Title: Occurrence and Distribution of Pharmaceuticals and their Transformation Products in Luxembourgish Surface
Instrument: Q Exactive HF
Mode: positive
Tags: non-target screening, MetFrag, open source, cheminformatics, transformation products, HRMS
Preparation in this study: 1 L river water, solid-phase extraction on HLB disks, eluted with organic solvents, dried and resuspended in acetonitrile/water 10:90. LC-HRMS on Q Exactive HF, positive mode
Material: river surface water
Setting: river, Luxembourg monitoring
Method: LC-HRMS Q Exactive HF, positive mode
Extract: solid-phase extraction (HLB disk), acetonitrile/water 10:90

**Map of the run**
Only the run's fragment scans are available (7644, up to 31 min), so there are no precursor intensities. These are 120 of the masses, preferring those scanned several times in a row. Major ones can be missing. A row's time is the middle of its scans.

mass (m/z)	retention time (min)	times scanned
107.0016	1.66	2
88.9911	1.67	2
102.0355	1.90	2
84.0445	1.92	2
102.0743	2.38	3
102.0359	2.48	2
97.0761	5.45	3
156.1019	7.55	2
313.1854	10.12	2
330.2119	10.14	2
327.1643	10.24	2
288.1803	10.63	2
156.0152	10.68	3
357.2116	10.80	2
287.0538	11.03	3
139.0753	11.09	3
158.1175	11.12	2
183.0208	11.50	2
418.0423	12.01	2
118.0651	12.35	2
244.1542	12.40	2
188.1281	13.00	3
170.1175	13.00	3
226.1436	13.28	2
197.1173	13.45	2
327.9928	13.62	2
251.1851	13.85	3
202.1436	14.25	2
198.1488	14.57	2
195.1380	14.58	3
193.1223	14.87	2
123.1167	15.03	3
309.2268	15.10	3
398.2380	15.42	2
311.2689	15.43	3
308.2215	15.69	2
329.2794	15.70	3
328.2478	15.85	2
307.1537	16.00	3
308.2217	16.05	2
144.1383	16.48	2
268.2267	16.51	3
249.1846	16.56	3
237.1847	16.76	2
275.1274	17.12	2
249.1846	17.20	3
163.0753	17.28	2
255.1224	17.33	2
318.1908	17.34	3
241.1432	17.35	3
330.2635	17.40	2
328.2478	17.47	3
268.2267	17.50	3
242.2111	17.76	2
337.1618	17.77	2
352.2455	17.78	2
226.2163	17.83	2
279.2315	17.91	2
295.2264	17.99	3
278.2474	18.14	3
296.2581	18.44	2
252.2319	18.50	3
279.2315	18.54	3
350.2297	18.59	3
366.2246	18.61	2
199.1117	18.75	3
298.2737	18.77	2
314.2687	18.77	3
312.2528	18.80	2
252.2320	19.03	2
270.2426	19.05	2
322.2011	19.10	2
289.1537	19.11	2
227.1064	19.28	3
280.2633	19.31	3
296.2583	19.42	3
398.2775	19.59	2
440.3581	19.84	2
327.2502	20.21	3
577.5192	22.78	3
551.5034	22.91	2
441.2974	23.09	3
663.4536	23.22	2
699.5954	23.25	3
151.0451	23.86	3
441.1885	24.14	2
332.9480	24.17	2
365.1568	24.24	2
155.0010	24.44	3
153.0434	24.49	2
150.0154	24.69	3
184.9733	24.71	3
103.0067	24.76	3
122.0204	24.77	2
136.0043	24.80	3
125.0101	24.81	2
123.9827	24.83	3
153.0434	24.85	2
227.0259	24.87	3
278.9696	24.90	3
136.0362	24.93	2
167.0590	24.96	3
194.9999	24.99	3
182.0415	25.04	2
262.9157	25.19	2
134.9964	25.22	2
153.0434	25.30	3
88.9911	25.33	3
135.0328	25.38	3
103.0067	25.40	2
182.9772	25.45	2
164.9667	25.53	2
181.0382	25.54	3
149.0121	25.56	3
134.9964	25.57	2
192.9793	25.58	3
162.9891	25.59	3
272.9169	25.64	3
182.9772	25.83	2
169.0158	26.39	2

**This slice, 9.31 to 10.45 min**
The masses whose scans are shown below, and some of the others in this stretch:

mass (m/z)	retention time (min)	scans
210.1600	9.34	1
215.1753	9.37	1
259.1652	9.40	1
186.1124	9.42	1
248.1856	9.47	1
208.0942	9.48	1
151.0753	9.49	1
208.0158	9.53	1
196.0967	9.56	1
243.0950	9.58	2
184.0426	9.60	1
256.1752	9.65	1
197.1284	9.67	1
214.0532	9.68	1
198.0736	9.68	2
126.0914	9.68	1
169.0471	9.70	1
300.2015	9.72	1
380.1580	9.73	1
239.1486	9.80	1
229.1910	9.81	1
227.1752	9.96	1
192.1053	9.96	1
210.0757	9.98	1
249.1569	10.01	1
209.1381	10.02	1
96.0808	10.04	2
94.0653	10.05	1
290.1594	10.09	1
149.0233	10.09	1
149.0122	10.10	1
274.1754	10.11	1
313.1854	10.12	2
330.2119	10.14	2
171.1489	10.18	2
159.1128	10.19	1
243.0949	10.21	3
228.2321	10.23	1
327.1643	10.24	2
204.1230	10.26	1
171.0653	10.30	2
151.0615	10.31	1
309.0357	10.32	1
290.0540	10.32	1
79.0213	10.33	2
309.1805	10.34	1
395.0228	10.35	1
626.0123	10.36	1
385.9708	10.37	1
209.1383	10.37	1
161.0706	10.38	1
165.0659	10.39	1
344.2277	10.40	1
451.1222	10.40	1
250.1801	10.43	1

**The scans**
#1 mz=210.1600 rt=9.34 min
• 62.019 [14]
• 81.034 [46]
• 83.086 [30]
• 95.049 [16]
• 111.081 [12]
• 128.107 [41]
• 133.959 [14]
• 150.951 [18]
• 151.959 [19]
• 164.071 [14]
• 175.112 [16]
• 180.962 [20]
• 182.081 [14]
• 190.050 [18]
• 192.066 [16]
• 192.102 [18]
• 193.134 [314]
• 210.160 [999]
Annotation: Precursor loses NH3 to 193.134. C11H20N3O+; most likely C11H19N3O as [M+H]+. No structure assigned.

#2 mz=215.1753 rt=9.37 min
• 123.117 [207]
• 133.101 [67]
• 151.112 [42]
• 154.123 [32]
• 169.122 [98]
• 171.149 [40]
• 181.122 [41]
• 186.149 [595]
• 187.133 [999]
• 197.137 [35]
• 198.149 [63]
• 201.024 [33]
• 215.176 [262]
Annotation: Fragments with one fitting formula: 123.117 C9H15+.

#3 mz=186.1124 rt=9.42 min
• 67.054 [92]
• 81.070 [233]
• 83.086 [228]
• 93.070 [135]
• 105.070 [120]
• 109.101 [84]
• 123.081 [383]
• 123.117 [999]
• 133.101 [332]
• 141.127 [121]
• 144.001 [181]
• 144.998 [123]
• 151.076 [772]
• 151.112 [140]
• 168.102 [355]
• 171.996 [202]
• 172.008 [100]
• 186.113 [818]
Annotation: Precursor loses H2O to 168.102, H2O + NH3 to 151.076. Fragment formulas: 168.102 C9H14NO2+, 151.076 C9H11O2+, 123.081 C8H11O+. Composition C9H16NO3+; not identified further.

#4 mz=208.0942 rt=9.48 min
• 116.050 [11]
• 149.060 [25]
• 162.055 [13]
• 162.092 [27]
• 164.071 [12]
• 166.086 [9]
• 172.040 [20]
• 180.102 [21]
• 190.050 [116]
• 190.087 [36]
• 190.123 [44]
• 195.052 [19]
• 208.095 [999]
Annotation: Composition C9H15NNaO3+; not identified further. Another ion of the same compound would help confirm this.

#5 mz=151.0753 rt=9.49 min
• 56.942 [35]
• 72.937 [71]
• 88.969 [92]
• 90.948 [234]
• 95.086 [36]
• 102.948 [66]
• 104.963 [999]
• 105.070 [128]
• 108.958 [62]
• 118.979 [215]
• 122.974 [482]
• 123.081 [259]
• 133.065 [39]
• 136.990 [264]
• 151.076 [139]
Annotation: Precursor loses CO to 123.081, CH2O2 to 105.070. Best ion formula, uncertain: C9H11O2+. Much of the strong signal is not assigned to this ion.

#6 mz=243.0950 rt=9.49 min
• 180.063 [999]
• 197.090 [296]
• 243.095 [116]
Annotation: Precursor loses CH2O2 to 197.090. Assigned product ions: 197.090 C7H12F3N2O+, 180.063 C7H9F3NO+. [M+H]+ of C8H13F3N2O3; best candidate, uncertain: N(6)-trifluoroacetyl-lysine, NC(CCCCNC(=O)C(F)(F)F)C(=O)O.
Structure candidates for C8H13F3N2O3 [M+H]+, most likely first:
- N(6)-trifluoroacetyl-lysine, NC(CCCCNC(=O)C(F)(F)F)C(=O)O, p=64%
- not listed, p=36%

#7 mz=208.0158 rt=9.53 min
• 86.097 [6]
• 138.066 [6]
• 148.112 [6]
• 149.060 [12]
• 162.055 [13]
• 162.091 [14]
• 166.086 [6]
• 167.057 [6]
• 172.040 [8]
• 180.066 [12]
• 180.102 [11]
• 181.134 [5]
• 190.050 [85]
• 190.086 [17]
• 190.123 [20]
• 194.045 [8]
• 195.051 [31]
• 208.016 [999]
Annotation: Not annotated.

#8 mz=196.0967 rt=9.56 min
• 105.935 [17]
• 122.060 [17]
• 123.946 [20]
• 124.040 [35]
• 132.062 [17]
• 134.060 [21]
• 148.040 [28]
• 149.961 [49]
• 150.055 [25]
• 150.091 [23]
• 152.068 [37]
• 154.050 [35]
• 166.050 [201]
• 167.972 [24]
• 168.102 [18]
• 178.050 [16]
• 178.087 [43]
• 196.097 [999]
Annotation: Precursor loses H2O to 178.087, C3H6 to 154.050, CH2O2 to 150.091, C2H6O to 150.055. C10H14NO3+; most likely C10H13NO3 as [M+H]+. No structure assigned.

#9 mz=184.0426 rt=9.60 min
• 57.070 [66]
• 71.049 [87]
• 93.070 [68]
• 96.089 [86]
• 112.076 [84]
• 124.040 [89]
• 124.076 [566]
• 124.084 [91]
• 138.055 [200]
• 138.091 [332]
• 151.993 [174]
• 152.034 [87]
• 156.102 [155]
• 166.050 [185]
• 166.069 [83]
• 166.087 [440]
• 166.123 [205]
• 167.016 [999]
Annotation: Precursor loses NH3 to 167.016. Fragments: 167.016 C8H7O2S+, 138.055 C7H8NO2+, 124.076 C7H10NO+. Best ion formula, uncertain: C8H10NO2S+.

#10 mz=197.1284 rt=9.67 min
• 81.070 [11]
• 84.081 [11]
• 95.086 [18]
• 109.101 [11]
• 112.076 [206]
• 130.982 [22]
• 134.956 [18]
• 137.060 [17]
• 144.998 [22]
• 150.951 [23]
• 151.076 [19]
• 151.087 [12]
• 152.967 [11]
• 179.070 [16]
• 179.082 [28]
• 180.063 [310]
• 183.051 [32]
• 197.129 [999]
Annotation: Best ion formula, uncertain: C10H17N2O2+.

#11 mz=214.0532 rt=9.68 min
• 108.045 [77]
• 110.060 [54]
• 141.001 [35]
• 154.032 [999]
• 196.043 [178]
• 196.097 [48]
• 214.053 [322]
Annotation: Precursor loses H2O to 196.043, C2H4O2 to 154.032. [M+H]+ of C9H11NO3S; best candidate, uncertain: N-(4-hydroxy-3-methylsulfinylphenyl)acetamide, CC(=O)Nc1ccc(O)c(S(C)=O)c1.
Structure candidates for C9H11NO3S [M+H]+, most likely first:
- N-(4-hydroxy-3-methylsulfinylphenyl)acetamide, CC(=O)Nc1ccc(O)c(S(C)=O)c1, p=66%
- not listed, p=34%

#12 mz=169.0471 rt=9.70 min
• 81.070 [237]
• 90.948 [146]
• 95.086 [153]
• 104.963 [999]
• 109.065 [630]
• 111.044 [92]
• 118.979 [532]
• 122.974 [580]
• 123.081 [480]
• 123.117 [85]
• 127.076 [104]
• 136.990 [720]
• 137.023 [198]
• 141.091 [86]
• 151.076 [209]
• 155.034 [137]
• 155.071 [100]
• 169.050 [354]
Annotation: Best ion formula, uncertain: C6H10NaO4+. Another ion of the same compound would help confirm this. Much of the strong signal is not assigned to this ion.

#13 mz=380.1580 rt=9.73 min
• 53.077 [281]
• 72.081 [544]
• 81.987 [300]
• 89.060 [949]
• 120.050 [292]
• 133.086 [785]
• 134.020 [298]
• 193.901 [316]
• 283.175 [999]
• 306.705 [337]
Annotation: Composition C12H30NO10S+; not identified further. This scan alone may not settle the call.

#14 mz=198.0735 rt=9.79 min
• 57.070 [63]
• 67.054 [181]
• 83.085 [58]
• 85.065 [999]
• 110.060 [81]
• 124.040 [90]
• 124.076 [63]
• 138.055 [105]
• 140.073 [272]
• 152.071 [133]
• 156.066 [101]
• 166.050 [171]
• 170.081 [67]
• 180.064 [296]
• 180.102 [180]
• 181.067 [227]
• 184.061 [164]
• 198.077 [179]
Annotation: Precursor loses H2O to 180.064. Peaks explained: 184.061 C8H10NO4+, 166.050 C8H8NO3+, 152.071 C8H10NO2+, 138.055 C7H8NO2+, 85.065 C5H9O+, 67.054 C5H7+. Best ion formula, uncertain: C9H12NO4+.

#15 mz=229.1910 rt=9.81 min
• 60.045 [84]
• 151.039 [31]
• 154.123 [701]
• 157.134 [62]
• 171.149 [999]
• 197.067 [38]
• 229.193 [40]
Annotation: C12H25N2O2+; most likely C12H24N2O2 as [M+H]+. No structure assigned.

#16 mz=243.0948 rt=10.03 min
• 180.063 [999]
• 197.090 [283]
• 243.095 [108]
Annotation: Precursor loses CH2O2 to 197.090. [M+H]+ of C8H13F3N2O3; best candidate, uncertain: N(6)-trifluoroacetyl-lysine, NC(CCCCNC(=O)C(F)(F)F)C(=O)O. Likely class: Carboxylic acids and derivatives.
Structure candidates for C8H13F3N2O3 [M+H]+, most likely first:
- N(6)-trifluoroacetyl-lysine, NC(CCCCNC(=O)C(F)(F)F)C(=O)O, p=64%
- not listed, p=36%

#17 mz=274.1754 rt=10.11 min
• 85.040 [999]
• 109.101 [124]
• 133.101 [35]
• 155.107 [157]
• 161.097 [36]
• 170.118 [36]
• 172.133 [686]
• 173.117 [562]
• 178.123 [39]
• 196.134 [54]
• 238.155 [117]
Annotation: Precursor loses 2 H2O to 238.155. Fragments with one fitting formula: 173.117 C9H17O3+, 172.133 C9H18NO2+, 155.107 C9H15O2+, 109.101 C8H13+, 85.040 C3H5N2O+. Formula candidates: C12H24N3O4+ 0.14.

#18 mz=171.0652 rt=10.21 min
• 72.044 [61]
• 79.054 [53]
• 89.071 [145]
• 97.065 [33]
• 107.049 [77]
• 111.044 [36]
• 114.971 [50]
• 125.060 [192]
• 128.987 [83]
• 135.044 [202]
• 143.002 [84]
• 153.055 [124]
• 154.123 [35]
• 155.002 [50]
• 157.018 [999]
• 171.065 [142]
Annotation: Precursor loses H2O to 153.055, 2 H2O to 135.044, CH2O2 to 125.060. Composition C8H11O4+; not identified further. Another ion of the same compound would help confirm this. Much of the strong signal is not assigned to this ion.

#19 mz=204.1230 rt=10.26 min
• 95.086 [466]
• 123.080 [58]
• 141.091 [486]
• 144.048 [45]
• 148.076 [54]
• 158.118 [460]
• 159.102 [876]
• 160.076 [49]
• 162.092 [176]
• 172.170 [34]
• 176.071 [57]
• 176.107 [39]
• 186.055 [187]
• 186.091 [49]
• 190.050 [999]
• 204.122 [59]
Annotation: Precursor loses CH3NO to 159.102, CH2O2 to 158.118. Assigned ions: 159.102 C8H15O3+, 141.091 C8H13O2+, 95.086 C7H11+. Best ion formula, uncertain: C9H18NO4+.

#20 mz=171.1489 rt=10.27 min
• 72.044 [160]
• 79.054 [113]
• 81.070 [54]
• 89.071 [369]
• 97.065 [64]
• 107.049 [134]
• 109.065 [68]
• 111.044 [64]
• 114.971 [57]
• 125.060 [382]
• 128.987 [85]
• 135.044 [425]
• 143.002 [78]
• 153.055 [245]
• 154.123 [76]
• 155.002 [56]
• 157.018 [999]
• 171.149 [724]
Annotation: Assigned product ions: 89.071 C3H9N2O+, 79.054 C6H7+, 72.044 C3H6NO+. Best ion formula, uncertain: C9H19N2O+. Much of the strong signal is not assigned to this ion.

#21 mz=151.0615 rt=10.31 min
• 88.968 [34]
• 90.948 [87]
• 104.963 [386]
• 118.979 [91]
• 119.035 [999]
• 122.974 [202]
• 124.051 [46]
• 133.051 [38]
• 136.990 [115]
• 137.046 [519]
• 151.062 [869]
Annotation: Precursor loses CH4O to 119.035. Best ion formula, uncertain: C6H7N4O+. This spectrum alone may not be enough to confirm it.
Structure candidates for C6H6N4O [M+H]+, most likely first:
- 1-Methylhypoxanthine, Cn1cnc2nc[nH]c2c1=O, p=10%
- not listed, p=90%

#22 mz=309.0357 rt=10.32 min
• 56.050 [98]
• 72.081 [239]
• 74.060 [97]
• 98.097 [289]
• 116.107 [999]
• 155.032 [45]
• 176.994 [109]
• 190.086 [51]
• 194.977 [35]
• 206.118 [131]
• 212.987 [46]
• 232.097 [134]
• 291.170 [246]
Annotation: Precursor loses C5H8O4 to 176.994. Best ion formula, uncertain: C10H11ClN4NaO4+. Another ion of the same compound would help confirm this. Much of the strong signal is not assigned to this ion.

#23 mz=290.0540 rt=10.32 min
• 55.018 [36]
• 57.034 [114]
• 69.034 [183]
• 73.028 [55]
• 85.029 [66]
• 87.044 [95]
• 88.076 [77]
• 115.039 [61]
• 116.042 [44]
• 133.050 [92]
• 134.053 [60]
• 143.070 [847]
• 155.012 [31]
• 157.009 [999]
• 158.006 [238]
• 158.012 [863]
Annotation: Precursor loses C5H8O4 to 158.012. Fragments with one fitting formula: 143.070 C7H11O3+, 88.076 C4H10NO+, 87.044 C4H7O2+, 69.034 C4H5O+, 57.034 C3H5O+.

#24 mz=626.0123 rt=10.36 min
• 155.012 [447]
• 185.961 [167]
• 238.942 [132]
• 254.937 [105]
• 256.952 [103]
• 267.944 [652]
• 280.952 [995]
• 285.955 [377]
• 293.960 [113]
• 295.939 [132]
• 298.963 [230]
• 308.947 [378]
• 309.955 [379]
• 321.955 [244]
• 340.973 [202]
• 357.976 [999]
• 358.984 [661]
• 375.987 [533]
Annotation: Reads as inorganic or metal-containing ion.

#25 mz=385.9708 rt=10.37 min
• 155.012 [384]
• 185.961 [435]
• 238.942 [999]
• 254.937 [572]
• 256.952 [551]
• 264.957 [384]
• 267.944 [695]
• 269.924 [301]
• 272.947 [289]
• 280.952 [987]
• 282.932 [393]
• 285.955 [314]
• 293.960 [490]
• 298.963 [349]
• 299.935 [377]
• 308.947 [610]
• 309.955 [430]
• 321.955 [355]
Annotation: Reads as inorganic or metal-containing ion.

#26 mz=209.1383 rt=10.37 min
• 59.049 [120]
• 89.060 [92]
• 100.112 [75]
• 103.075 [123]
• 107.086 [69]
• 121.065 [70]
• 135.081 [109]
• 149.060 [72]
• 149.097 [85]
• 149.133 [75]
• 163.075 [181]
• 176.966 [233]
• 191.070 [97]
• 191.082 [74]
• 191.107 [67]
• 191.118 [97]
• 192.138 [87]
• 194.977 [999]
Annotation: Composition C9H21O5+; not identified further.

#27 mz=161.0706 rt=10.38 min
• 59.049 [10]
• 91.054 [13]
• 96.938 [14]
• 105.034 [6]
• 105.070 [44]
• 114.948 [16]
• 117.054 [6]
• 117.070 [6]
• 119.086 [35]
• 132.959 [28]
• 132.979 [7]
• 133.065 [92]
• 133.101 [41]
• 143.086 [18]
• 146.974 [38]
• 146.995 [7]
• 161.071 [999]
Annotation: Best ion formula, uncertain: C9H9N2O+.

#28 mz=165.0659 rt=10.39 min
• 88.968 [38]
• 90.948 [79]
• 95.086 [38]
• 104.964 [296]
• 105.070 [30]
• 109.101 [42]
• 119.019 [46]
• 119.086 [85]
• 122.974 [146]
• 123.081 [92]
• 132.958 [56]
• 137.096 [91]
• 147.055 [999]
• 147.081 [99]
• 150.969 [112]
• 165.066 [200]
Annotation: Precursor loses H2O to 147.055. C8H9N2O2+; most likely C8H8N2O2 as [M+H]+. No structure assigned.

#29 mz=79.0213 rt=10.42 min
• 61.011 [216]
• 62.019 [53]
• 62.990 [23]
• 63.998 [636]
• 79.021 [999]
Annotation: Precursor loses H2O to 61.011. Best structure, with high confidence: Dimethyl sulfoxide, C[S+](C)[O-] (C2H6OS, [M+H]+).
Structure candidates for C2H6OS [M+H]+, most likely first:
- Dimethyl sulfoxide, C[S+](C)[O-], p=90%
- not listed, p=10%

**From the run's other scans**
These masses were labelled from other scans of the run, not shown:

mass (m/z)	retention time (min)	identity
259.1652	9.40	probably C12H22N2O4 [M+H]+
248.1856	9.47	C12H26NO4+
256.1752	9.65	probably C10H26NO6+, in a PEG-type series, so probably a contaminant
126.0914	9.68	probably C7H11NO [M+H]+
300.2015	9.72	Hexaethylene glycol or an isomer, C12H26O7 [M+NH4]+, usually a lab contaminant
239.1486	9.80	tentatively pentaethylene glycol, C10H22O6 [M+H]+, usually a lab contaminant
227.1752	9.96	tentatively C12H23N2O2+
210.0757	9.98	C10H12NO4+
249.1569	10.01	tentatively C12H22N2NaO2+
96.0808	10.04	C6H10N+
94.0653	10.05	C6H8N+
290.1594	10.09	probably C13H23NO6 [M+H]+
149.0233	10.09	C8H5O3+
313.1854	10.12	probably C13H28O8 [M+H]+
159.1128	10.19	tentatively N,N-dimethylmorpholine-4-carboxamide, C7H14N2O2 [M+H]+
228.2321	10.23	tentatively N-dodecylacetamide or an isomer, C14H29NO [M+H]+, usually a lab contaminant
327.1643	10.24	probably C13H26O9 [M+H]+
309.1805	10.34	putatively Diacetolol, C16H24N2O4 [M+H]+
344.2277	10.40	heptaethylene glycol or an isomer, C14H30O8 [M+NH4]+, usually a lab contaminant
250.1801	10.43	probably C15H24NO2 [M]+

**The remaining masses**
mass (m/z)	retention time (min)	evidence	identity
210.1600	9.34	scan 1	probably C11H19N3O [M+H]+
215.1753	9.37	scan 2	not assigned
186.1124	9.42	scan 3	C9H16NO3+
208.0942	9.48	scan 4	probably C9H15NNaO3+
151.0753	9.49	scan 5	tentatively C9H11O2+ (the spectrum may be mixed)
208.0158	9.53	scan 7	not assigned
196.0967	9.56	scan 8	probably C10H13NO3 [M+H]+
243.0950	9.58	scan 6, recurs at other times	tentatively N(6)-trifluoroacetyl-lysine, C8H13F3N2O3 [M+H]+ (perhaps background, or a peak's tail)
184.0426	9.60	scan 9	tentatively C8H10NO2S+
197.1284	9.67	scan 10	tentatively C10H17N2O2+
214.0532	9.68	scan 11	tentatively N-(4-hydroxy-3-methylsulfinylphenyl)acetamide, C9H11NO3S [M+H]+
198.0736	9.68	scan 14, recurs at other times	tentatively C9H12NO4+ (perhaps background, or a peak's tail)
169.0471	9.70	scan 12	tentatively C6H10NaO4+ (the spectrum may be mixed)
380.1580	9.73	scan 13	probably C12H30NO10S+
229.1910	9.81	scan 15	probably C12H24N2O2 [M+H]+
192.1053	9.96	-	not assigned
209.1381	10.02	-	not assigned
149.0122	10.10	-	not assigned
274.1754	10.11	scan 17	not assigned
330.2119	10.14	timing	probably [M+NH4]+ of the molecule that gives 313.1854 (C13H28O8)
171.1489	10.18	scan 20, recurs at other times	tentatively C9H19N2O+ (the spectrum may be mixed) (perhaps background, or a peak's tail)
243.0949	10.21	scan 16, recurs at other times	tentatively N(6)-trifluoroacetyl-lysine, C8H13F3N2O3 [M+H]+ (perhaps background, or a peak's tail)
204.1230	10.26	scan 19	tentatively C9H18NO4+
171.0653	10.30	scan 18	probably C8H11O4+ (the spectrum may be mixed)
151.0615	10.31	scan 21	tentatively C6H7N4O+
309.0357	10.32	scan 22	tentatively C10H11ClN4NaO4+ (the spectrum may be mixed)
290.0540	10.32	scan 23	not assigned
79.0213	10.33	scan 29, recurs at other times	Dimethyl sulfoxide, C2H6OS [M+H]+, usually a lab contaminant (perhaps background, or a peak's tail)
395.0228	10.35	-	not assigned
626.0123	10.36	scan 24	probably an inorganic or metal-containing ion
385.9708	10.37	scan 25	probably an inorganic or metal-containing ion
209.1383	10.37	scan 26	probably C9H21O5+
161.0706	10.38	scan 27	tentatively C9H9N2O+
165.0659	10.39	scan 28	probably C8H8N2O2 [M+H]+
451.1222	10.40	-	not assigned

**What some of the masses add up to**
- At 10.12 min, 2 masses probably come from one molecule, C13H28O8: 313.1854 [M+H]+ and 330.2119 [M+NH4]+.